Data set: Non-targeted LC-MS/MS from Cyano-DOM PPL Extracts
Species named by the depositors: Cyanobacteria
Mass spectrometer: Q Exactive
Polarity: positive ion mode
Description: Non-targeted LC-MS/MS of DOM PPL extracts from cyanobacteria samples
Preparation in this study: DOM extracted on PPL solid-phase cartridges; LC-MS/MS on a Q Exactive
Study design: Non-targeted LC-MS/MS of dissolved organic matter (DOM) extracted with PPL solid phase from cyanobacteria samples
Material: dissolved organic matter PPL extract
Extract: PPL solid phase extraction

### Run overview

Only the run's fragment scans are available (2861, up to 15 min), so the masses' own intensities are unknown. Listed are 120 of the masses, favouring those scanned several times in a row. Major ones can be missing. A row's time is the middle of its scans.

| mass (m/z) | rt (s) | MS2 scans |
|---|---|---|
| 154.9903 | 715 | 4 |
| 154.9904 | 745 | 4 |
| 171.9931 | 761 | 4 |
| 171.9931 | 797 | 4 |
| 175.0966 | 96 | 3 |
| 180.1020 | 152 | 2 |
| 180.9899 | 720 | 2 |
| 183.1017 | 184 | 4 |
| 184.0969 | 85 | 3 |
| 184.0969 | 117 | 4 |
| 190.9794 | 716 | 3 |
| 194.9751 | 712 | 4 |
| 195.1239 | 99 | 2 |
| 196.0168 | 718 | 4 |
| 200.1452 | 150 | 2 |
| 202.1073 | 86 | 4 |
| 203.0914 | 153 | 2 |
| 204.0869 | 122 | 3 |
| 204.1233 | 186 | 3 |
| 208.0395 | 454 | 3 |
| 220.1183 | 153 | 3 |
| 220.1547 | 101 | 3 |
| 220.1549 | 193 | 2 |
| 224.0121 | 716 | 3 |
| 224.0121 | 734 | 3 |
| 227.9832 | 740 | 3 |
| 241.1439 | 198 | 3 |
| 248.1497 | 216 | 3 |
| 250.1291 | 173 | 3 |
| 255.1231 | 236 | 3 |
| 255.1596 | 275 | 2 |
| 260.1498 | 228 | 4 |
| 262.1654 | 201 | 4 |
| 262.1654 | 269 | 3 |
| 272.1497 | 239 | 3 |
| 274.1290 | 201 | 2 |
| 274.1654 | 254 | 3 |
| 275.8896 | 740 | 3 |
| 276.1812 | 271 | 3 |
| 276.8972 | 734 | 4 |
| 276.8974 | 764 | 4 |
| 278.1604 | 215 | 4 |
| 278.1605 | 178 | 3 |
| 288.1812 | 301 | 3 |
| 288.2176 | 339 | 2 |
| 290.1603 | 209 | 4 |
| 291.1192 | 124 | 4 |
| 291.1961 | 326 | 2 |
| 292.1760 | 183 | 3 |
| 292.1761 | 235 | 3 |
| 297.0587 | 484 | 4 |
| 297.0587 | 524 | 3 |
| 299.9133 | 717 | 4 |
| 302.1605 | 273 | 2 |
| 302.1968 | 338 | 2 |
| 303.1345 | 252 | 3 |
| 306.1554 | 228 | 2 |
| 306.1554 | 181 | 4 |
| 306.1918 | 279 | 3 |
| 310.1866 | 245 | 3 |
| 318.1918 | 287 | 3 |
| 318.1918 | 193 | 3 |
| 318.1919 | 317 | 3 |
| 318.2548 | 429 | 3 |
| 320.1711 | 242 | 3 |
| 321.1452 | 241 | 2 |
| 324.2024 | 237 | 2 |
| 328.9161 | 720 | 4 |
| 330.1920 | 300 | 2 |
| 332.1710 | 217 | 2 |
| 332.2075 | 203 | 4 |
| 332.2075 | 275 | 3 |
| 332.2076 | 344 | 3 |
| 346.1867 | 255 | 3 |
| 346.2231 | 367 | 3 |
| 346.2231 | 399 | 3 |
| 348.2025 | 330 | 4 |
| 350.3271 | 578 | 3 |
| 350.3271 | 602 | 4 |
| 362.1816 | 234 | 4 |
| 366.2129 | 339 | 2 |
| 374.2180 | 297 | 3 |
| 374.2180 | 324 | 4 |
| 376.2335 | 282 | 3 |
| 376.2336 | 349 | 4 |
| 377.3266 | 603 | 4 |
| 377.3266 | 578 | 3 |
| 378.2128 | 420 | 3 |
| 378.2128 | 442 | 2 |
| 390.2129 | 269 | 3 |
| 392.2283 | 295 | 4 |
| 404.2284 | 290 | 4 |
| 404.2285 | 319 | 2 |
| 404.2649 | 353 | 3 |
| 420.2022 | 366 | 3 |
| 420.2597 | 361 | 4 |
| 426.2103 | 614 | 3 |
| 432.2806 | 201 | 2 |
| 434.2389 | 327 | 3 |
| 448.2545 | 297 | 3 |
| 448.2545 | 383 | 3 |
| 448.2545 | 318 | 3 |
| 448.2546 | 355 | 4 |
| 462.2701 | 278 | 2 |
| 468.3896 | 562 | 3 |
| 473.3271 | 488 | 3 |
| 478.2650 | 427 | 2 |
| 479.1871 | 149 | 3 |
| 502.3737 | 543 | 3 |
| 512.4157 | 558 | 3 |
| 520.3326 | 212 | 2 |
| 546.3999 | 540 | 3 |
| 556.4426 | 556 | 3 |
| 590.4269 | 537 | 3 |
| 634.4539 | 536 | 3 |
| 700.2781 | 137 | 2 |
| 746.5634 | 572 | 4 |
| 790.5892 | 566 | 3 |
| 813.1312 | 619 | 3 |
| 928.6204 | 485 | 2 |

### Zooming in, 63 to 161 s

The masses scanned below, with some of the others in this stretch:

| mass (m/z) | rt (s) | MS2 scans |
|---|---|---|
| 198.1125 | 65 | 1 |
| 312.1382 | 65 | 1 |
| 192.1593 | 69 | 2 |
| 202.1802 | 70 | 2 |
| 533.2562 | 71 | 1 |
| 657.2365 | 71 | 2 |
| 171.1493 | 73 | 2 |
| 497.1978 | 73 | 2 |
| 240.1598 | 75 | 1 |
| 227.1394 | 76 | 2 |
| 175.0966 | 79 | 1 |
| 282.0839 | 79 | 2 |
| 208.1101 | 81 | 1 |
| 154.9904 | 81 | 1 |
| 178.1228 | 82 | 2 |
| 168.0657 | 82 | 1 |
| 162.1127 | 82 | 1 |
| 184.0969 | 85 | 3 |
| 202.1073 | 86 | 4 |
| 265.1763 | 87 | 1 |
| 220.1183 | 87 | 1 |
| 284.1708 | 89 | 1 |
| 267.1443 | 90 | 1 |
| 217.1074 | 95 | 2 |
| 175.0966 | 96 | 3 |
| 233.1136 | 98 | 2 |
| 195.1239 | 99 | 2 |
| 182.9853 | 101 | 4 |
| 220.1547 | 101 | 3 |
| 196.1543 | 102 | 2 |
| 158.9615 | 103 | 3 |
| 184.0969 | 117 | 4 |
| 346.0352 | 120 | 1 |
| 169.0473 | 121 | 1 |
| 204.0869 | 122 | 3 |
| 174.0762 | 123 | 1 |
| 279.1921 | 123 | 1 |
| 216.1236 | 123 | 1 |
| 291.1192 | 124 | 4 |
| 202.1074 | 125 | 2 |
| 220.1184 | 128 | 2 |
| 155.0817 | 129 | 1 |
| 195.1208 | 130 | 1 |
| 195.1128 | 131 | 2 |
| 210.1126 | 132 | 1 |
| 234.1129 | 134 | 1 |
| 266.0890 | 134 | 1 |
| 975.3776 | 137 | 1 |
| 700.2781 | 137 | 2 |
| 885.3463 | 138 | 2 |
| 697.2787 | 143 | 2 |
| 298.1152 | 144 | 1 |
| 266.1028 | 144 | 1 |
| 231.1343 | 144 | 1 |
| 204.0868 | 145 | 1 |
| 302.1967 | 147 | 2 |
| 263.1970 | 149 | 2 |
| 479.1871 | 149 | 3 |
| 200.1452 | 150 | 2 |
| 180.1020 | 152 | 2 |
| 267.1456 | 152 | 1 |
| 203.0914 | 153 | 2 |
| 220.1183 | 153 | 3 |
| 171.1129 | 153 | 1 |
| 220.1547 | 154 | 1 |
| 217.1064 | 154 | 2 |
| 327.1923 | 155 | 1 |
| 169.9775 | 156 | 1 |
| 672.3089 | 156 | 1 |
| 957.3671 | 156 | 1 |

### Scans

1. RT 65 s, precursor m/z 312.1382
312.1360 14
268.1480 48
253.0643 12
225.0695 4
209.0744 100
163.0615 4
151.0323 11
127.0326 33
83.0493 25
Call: Tentative composition C14H22N3O3S+.
Fragment ions: m/z 83.0493 C5H7O+; m/z 127.0326 C5H7N2S+; m/z 151.0323 C7H7N2S+; m/z 209.0744 C10H13N2OS+; m/z 225.0695 C10H13N2O2S+; m/z 253.0643 C11H13N2O3S+; m/z 268.1480 C13H22N3OS+; m/z 312.1360 precursor

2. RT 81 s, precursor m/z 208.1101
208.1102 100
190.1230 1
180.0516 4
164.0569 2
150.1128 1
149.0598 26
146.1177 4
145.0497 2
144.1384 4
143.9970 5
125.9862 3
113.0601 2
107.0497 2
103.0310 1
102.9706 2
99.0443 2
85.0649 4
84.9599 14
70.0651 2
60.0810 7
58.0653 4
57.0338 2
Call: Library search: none. Formula: undetermined. Small ions: 113.0601 C6H9O2+, 107.0497 C7H7O+, 99.0443 C5H7O2+, 70.0651 C4H8N+, 60.0810 C3H10N+, 58.0653 C3H8N+, 57.0338 C3H5O+.

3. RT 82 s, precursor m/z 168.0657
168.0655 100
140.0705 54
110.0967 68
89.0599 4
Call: Tentative composition C8H10NO3+.

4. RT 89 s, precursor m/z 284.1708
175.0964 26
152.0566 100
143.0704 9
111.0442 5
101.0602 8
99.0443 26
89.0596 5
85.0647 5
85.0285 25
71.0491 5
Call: Tentative composition C11H26NO7+. This ion alone may not settle the call.

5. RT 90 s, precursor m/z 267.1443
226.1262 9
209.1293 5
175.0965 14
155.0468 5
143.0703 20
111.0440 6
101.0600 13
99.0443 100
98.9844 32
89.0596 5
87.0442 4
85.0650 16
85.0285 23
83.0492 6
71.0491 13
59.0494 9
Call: Likely formula C11H22O7 ([M+H]+, ion C11H23O7+).
Fragment ions: m/z 59.0494 C3H7O+; m/z 71.0491 C4H7O+; m/z 83.0492 C5H7O+; m/z 85.0285 C4H5O2+; m/z 85.0650 C5H9O+; m/z 87.0442 C4H7O2+; m/z 89.0596 C4H9O2+; m/z 99.0443 C5H7O2+; m/z 101.0600 C5H9O2+; m/z 111.0440 C6H7O2+; m/z 143.0703 C7H11O3+; m/z 175.0965 C8H15O4+

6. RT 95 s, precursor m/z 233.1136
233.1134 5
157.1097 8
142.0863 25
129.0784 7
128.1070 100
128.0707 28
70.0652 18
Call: Tentative composition C9H17N2O5+.
Fragment ions: m/z 70.0652 C4H8N+; m/z 128.0707 C6H10NO2+; m/z 128.1070 C7H14NO+; m/z 142.0863 C7H12NO2+; m/z 233.1134 precursor
Ranked candidates for C9H16N2O5 [M+H]+: 4-nitrooxybutyl (2S)-pyrrolidine-2-carboxylate, O=C(OCCCCO[N+](=O)[O-])C1CCCN1 0.10; other 0.90

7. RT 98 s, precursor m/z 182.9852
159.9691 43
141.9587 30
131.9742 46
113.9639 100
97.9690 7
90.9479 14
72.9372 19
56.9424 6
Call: Likely inorganic or metal-containing ion.

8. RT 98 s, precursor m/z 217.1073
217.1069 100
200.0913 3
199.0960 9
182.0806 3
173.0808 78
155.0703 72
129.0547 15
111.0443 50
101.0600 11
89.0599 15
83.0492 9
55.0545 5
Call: Tentatively Lactone G (AA-DEG), O=C1CCCCC(=O)OCCOCCO1 or a related isomer (C10H16O5, [M+H]+).
Fragment ions: m/z 55.0545 C4H7+; m/z 83.0492 C5H7O+; m/z 89.0599 C4H9O2+; m/z 101.0600 C5H9O2+; m/z 111.0443 C6H7O2+; m/z 129.0547 C6H9O3+; m/z 155.0703 C8H11O3+; m/z 173.0808 C8H13O4+; m/z 199.0960 C10H15O4+; m/z 217.1069 precursor
Ranked candidates for C10H16O5 [M+H]+: Lactone G (AA-DEG), O=C1CCCCC(=O)OCCOCCO1 0.31; other 0.69

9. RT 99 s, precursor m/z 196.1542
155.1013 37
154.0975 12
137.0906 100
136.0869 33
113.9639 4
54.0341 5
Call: Tentative composition C8H22NO4+. This ion alone may not settle the call. Some main peaks are unassigned, so the spectrum may be mixed.

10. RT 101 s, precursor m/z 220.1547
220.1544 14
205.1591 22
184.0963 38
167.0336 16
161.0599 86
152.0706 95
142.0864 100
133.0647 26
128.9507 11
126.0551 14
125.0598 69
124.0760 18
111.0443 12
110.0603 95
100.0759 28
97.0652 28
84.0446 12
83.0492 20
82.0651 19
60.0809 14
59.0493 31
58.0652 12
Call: Likely formula C10H21NO4 ([M+H]+, ion C10H22NO4+).
Fragment ions: m/z 58.0652 C3H8N+; m/z 59.0493 C3H7O+; m/z 60.0809 C3H10N+; m/z 82.0651 C5H8N+; m/z 83.0492 C5H7O+; m/z 84.0446 C4H6NO+; m/z 97.0652 C6H9O+; m/z 100.0759 C5H10NO+; m/z 110.0603 C6H8NO+; m/z 111.0443 C6H7O2+; m/z 124.0760 C7H10NO+; m/z 125.0598 C7H9O2+; m/z 142.0864 C7H12NO2+; m/z 220.1544 precursor

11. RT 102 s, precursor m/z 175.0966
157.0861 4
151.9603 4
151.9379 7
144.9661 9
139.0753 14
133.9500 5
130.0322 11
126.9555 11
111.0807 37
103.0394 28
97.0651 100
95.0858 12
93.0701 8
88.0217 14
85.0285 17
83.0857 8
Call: Likely formula C8H14O4 ([M+H]+, ion C8H15O4+).
Fragment ions: m/z 83.0857 C6H11+; m/z 85.0285 C4H5O2+; m/z 93.0701 C7H9+; m/z 95.0858 C7H11+; m/z 97.0651 C6H9O+; m/z 103.0394 C4H7O3+; m/z 111.0807 C7H11O+; m/z 139.0753 C8H11O2+; m/z 157.0861 C8H13O3+

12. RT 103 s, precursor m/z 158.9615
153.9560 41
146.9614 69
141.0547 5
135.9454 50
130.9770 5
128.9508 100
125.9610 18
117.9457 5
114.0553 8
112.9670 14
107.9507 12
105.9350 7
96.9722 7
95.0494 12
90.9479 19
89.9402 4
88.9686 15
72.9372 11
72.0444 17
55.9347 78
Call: Likely salt cluster ion.

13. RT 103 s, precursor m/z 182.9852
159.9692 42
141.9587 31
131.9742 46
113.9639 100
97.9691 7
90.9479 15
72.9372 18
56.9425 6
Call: Likely inorganic or metal-containing ion.

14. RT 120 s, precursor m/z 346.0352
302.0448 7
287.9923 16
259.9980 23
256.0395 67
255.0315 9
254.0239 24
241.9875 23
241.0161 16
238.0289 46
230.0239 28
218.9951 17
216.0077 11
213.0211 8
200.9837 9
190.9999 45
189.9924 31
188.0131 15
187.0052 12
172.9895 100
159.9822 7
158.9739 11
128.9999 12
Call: Reads as iron adduct ion (FeC12H18O8+).

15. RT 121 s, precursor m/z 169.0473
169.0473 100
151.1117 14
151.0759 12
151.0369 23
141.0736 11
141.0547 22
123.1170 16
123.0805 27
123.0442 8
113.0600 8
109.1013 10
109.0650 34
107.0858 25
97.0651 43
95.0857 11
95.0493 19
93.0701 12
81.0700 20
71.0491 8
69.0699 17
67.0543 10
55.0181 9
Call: Tentative composition C6H10NaO4+. This spectrum alone may not be enough to confirm it.

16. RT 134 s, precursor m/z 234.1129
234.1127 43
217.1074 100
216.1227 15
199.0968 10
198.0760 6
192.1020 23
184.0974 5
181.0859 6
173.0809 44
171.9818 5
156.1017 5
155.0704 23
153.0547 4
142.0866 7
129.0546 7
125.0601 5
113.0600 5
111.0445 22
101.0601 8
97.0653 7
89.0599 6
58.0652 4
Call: Tentative composition C13H16NO3+. This scan alone may not settle the call. Some main peaks are unassigned, so the spectrum may be mixed.

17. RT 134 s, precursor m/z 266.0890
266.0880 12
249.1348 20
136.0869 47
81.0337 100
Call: Tentative composition C10H12N5O4+. This ion alone may not settle the call.
Fragment ions: m/z 81.0337 C5H5O+; m/z 136.0869 C7H10N3+; m/z 266.0880 precursor

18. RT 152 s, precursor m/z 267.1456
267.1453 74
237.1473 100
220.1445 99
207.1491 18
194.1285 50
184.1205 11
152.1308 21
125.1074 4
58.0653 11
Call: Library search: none. Formula candidates: C12H19N4O3+ 0.64. Top candidate: [M+H]+ of C12H18N4O3. Under C12H19N4O3+: fragments: 194.1285 C10H16N3O+, 125.1074 C7H13N2+, 58.0653 C3H8N+.

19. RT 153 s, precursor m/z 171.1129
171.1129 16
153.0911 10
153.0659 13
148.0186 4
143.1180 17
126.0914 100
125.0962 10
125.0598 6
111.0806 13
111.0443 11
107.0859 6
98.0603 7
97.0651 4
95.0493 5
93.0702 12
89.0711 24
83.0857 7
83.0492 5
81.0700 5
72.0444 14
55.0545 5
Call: Tentative composition C8H15N2O2+. May be an in-source fragment.
Fragment ions: m/z 55.0545 C4H7+; m/z 72.0444 C3H6NO+; m/z 81.0700 C6H9+; m/z 83.0492 C5H7O+; m/z 83.0857 C6H11+; m/z 89.0711 C3H9N2O+; m/z 93.0702 C7H9+; m/z 95.0493 C6H7O+; m/z 97.0651 C6H9O+; m/z 98.0603 C5H8NO+; m/z 111.0443 C6H7O2+; m/z 111.0806 C7H11O+; m/z 125.0598 C7H9O2+; m/z 126.0914 C7H12NO+; m/z 143.1180 C7H15N2O+; m/z 171.1129 precursor

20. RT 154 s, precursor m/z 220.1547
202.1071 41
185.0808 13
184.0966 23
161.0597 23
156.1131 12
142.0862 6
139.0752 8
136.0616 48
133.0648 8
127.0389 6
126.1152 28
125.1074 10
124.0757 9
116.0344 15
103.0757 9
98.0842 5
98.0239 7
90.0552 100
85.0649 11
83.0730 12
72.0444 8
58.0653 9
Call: Composition C10H22NO4+; not identified further. This scan alone may not settle the call.

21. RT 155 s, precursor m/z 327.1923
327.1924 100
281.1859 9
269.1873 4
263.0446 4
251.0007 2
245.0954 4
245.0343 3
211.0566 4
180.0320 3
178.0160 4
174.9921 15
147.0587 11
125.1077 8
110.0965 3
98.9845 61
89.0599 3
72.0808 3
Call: Tentative composition C16H27N2O5+. This spectrum alone may not be enough to confirm it.

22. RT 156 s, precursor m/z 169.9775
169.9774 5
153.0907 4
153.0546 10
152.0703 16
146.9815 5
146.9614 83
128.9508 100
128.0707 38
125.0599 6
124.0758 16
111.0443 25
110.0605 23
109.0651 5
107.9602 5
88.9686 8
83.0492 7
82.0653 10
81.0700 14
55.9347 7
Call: Reads as iron adduct ion (FeC4H6N2O2+).

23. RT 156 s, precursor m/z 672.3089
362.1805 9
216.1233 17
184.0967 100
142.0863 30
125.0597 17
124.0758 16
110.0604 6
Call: Likely formula C28H49NO17 ([M+H]+, ion C28H50NO17+).
Fragment ions: m/z 110.0604 C6H8NO+; m/z 124.0758 C7H10NO+; m/z 125.0597 C7H9O2+; m/z 142.0863 C7H12NO2+; m/z 184.0967 C9H14NO3+; m/z 216.1233 C10H18NO4+; m/z 362.1805 C16H28NO8+

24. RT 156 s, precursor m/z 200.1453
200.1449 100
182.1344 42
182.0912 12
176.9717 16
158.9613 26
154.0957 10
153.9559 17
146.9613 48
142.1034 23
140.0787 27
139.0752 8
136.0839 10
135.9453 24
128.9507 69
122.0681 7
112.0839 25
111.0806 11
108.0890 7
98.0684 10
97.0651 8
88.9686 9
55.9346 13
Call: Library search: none. Formula: undetermined. Precursor loses H2O to 182.1344.

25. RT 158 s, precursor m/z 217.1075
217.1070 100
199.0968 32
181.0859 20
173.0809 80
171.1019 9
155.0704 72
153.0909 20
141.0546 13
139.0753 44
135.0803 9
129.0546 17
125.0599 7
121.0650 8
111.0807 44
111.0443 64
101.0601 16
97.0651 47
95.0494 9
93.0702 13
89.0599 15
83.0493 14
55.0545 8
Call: Composition C10H17O5+; not identified further.
Fragment ions: m/z 55.0545 C4H7+; m/z 83.0493 C5H7O+; m/z 89.0599 C4H9O2+; m/z 93.0702 C7H9+; m/z 95.0494 C6H7O+; m/z 97.0651 C6H9O+; m/z 101.0601 C5H9O2+; m/z 111.0443 C6H7O2+; m/z 111.0807 C7H11O+; m/z 121.0650 C8H9O+; m/z 125.0599 C7H9O2+; m/z 129.0546 C6H9O3+; m/z 135.0803 C9H11O+; m/z 139.0753 C8H11O2+; m/z 141.0546 C7H9O3+; m/z 153.0909 C9H13O2+; m/z 155.0704 C8H11O3+; m/z 171.1019 C9H15O3+; m/z 173.0809 C8H13O4+; m/z 181.0859 C10H13O3+; m/z 199.0968 C10H15O4+; m/z 217.1070 precursor

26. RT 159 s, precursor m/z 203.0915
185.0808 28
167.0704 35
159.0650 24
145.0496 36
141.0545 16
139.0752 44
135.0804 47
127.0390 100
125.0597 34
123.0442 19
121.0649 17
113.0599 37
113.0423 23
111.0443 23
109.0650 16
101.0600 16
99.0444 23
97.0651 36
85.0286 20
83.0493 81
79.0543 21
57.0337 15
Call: Composition C9H15O5+; not identified further.
Fragment ions: m/z 57.0337 C3H5O+; m/z 79.0543 C6H7+; m/z 83.0493 C5H7O+; m/z 85.0286 C4H5O2+; m/z 97.0651 C6H9O+; m/z 99.0444 C5H7O2+; m/z 101.0600 C5H9O2+; m/z 109.0650 C7H9O+; m/z 111.0443 C6H7O2+; m/z 113.0599 C6H9O2+; m/z 121.0649 C8H9O+; m/z 123.0442 C7H7O2+; m/z 125.0597 C7H9O2+; m/z 127.0390 C6H7O3+; m/z 139.0752 C8H11O2+; m/z 141.0545 C7H9O3+; m/z 145.0496 C6H9O4+; m/z 159.0650 C7H11O4+; m/z 167.0704 C9H11O3+; m/z 185.0808 C9H13O4+

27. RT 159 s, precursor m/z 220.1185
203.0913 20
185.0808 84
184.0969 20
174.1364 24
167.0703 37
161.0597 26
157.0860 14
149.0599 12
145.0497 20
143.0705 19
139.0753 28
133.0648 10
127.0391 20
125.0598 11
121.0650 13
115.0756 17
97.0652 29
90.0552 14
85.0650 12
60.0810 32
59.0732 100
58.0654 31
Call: Likely formula C9H17NO5 ([M+H]+, ion C9H18NO5+).
Fragment ions: m/z 58.0654 C3H8N+; m/z 60.0810 C3H10N+; m/z 85.0650 C5H9O+; m/z 90.0552 C3H8NO2+; m/z 97.0652 C6H9O+; m/z 115.0756 C6H11O2+; m/z 121.0650 C8H9O+; m/z 125.0598 C7H9O2+; m/z 127.0391 C6H7O3+; m/z 139.0753 C8H11O2+; m/z 143.0705 C7H11O3+; m/z 145.0497 C6H9O4+; m/z 149.0599 C9H9O2+; m/z 157.0860 C8H13O3+; m/z 167.0703 C9H11O3+; m/z 184.0969 C9H14NO3+; m/z 185.0808 C9H13O4+; m/z 203.0913 C9H15O5+
Ranked candidates for C9H17NO5 [M+H]+: pantothenic acid, CC(C)(CO)C(O)C(=O)NCCC(=O)O 0.25; other 0.75

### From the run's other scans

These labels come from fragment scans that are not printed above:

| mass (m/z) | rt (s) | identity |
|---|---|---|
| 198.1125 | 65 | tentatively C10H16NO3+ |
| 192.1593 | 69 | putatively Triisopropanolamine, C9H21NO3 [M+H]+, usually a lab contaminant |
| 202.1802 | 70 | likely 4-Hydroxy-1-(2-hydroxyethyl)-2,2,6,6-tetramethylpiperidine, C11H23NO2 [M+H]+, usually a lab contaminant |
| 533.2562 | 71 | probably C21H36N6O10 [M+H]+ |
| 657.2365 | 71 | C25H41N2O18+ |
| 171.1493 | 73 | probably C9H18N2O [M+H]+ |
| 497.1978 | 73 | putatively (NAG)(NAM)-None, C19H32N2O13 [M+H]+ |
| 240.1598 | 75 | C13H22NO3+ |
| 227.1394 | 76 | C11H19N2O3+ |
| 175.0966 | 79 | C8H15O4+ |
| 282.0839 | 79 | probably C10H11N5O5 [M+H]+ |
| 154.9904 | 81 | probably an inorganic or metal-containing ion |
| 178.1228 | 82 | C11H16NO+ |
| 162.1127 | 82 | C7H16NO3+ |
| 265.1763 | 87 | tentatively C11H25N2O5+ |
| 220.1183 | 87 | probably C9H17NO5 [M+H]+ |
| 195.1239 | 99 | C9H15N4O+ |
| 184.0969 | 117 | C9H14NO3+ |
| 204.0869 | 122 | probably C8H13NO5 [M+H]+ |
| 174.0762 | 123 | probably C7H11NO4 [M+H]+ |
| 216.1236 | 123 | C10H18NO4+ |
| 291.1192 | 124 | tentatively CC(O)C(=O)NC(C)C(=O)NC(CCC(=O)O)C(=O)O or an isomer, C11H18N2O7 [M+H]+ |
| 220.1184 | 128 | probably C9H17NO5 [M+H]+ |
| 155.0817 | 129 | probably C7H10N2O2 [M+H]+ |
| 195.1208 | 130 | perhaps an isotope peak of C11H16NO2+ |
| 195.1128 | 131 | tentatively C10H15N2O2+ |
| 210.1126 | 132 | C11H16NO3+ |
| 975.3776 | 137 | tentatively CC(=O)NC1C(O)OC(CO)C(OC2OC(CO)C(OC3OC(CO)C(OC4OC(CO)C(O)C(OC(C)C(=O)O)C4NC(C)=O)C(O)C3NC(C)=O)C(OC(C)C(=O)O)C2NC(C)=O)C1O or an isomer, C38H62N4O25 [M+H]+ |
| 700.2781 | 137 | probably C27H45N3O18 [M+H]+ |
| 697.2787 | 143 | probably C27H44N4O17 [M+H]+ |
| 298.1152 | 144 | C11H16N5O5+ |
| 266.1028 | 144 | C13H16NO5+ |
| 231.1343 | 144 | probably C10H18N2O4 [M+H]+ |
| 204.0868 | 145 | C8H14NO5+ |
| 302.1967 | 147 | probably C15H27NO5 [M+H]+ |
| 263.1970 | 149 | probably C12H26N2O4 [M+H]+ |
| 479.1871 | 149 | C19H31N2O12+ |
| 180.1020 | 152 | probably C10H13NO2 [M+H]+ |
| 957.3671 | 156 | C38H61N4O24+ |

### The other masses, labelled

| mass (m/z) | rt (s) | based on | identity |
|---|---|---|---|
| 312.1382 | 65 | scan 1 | tentatively C14H22N3O3S+ |
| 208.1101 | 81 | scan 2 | no label |
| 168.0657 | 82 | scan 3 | tentatively C8H10NO3+ |
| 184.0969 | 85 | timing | probably [M+H-2H2O]+ of the molecule that gives 220.1183 (C9H17NO5) |
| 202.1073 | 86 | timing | probably [M+H-H2O]+ of the molecule that gives 220.1183 (C9H17NO5) |
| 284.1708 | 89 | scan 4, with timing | probably [M+NH4]+ of the molecule that gives 267.1443 (C11H22O7) |
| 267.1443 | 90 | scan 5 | probably C11H22O7 [M+H]+ |
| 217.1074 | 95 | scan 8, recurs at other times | tentatively Lactone G (AA-DEG) or an isomer, C10H16O5 [M+H]+, usually a lab contaminant (perhaps background, or a peak's tail) |
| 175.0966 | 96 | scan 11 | probably C8H14O4 [M+H]+ |
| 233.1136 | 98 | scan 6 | tentatively C9H17N2O5+ |
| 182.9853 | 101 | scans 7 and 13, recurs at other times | probably an inorganic or metal-containing ion (perhaps background, or a peak's tail) |
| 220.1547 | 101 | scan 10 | probably C10H21NO4 [M+H]+ |
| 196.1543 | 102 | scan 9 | tentatively C8H22NO4+ (the spectrum may be mixed) |
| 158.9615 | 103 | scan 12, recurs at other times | probably a salt cluster ion (perhaps background, or a peak's tail) |
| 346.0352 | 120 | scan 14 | probably an iron adduct ion |
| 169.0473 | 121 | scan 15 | tentatively C6H10NaO4+ |
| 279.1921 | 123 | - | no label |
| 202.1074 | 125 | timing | probably [M+H-H2O]+ of the molecule that gives 220.1184 (C9H17NO5) |
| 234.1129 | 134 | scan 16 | tentatively C13H16NO3+ (the spectrum may be mixed) |
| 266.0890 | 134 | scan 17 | tentatively C10H12N5O4+ |
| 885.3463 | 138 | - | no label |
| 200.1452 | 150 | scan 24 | no label |
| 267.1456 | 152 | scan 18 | no label |
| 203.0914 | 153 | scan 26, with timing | probably [M+H-NH3]+ of the molecule that gives 220.1183 (C9H17NO5) |
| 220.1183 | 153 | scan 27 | probably C9H17NO5 [M+H]+ |
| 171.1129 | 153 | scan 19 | tentatively C8H15N2O2+ |
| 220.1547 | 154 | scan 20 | probably C10H22NO4+ |
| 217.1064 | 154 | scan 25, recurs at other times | C10H17O5+ (perhaps background, or a peak's tail) |
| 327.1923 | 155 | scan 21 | tentatively C16H27N2O5+ |
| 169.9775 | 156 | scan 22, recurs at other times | probably an iron adduct ion (perhaps background, or a peak's tail) |
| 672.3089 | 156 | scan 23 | probably C28H49NO17 [M+H]+ |

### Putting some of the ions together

- At 87 s, 3 masses probably come from one molecule, C9H17NO5: 220.1183 [M+H]+, 202.1073 [M+H-H2O]+ and 184.0969 [M+H-2H2O]+.
- At 90 s, 2 masses probably come from one molecule, C11H22O7: 267.1443 [M+H]+ and 284.1708 [M+NH4]+.
- At 128 s, 2 masses probably come from one molecule, C9H17NO5: 220.1184 [M+H]+ and 202.1074 [M+H-H2O]+.
- At 153 s, 2 masses probably come from one molecule, C9H17NO5: 220.1183 [M+H]+ and 203.0914 [M+H-NH3]+.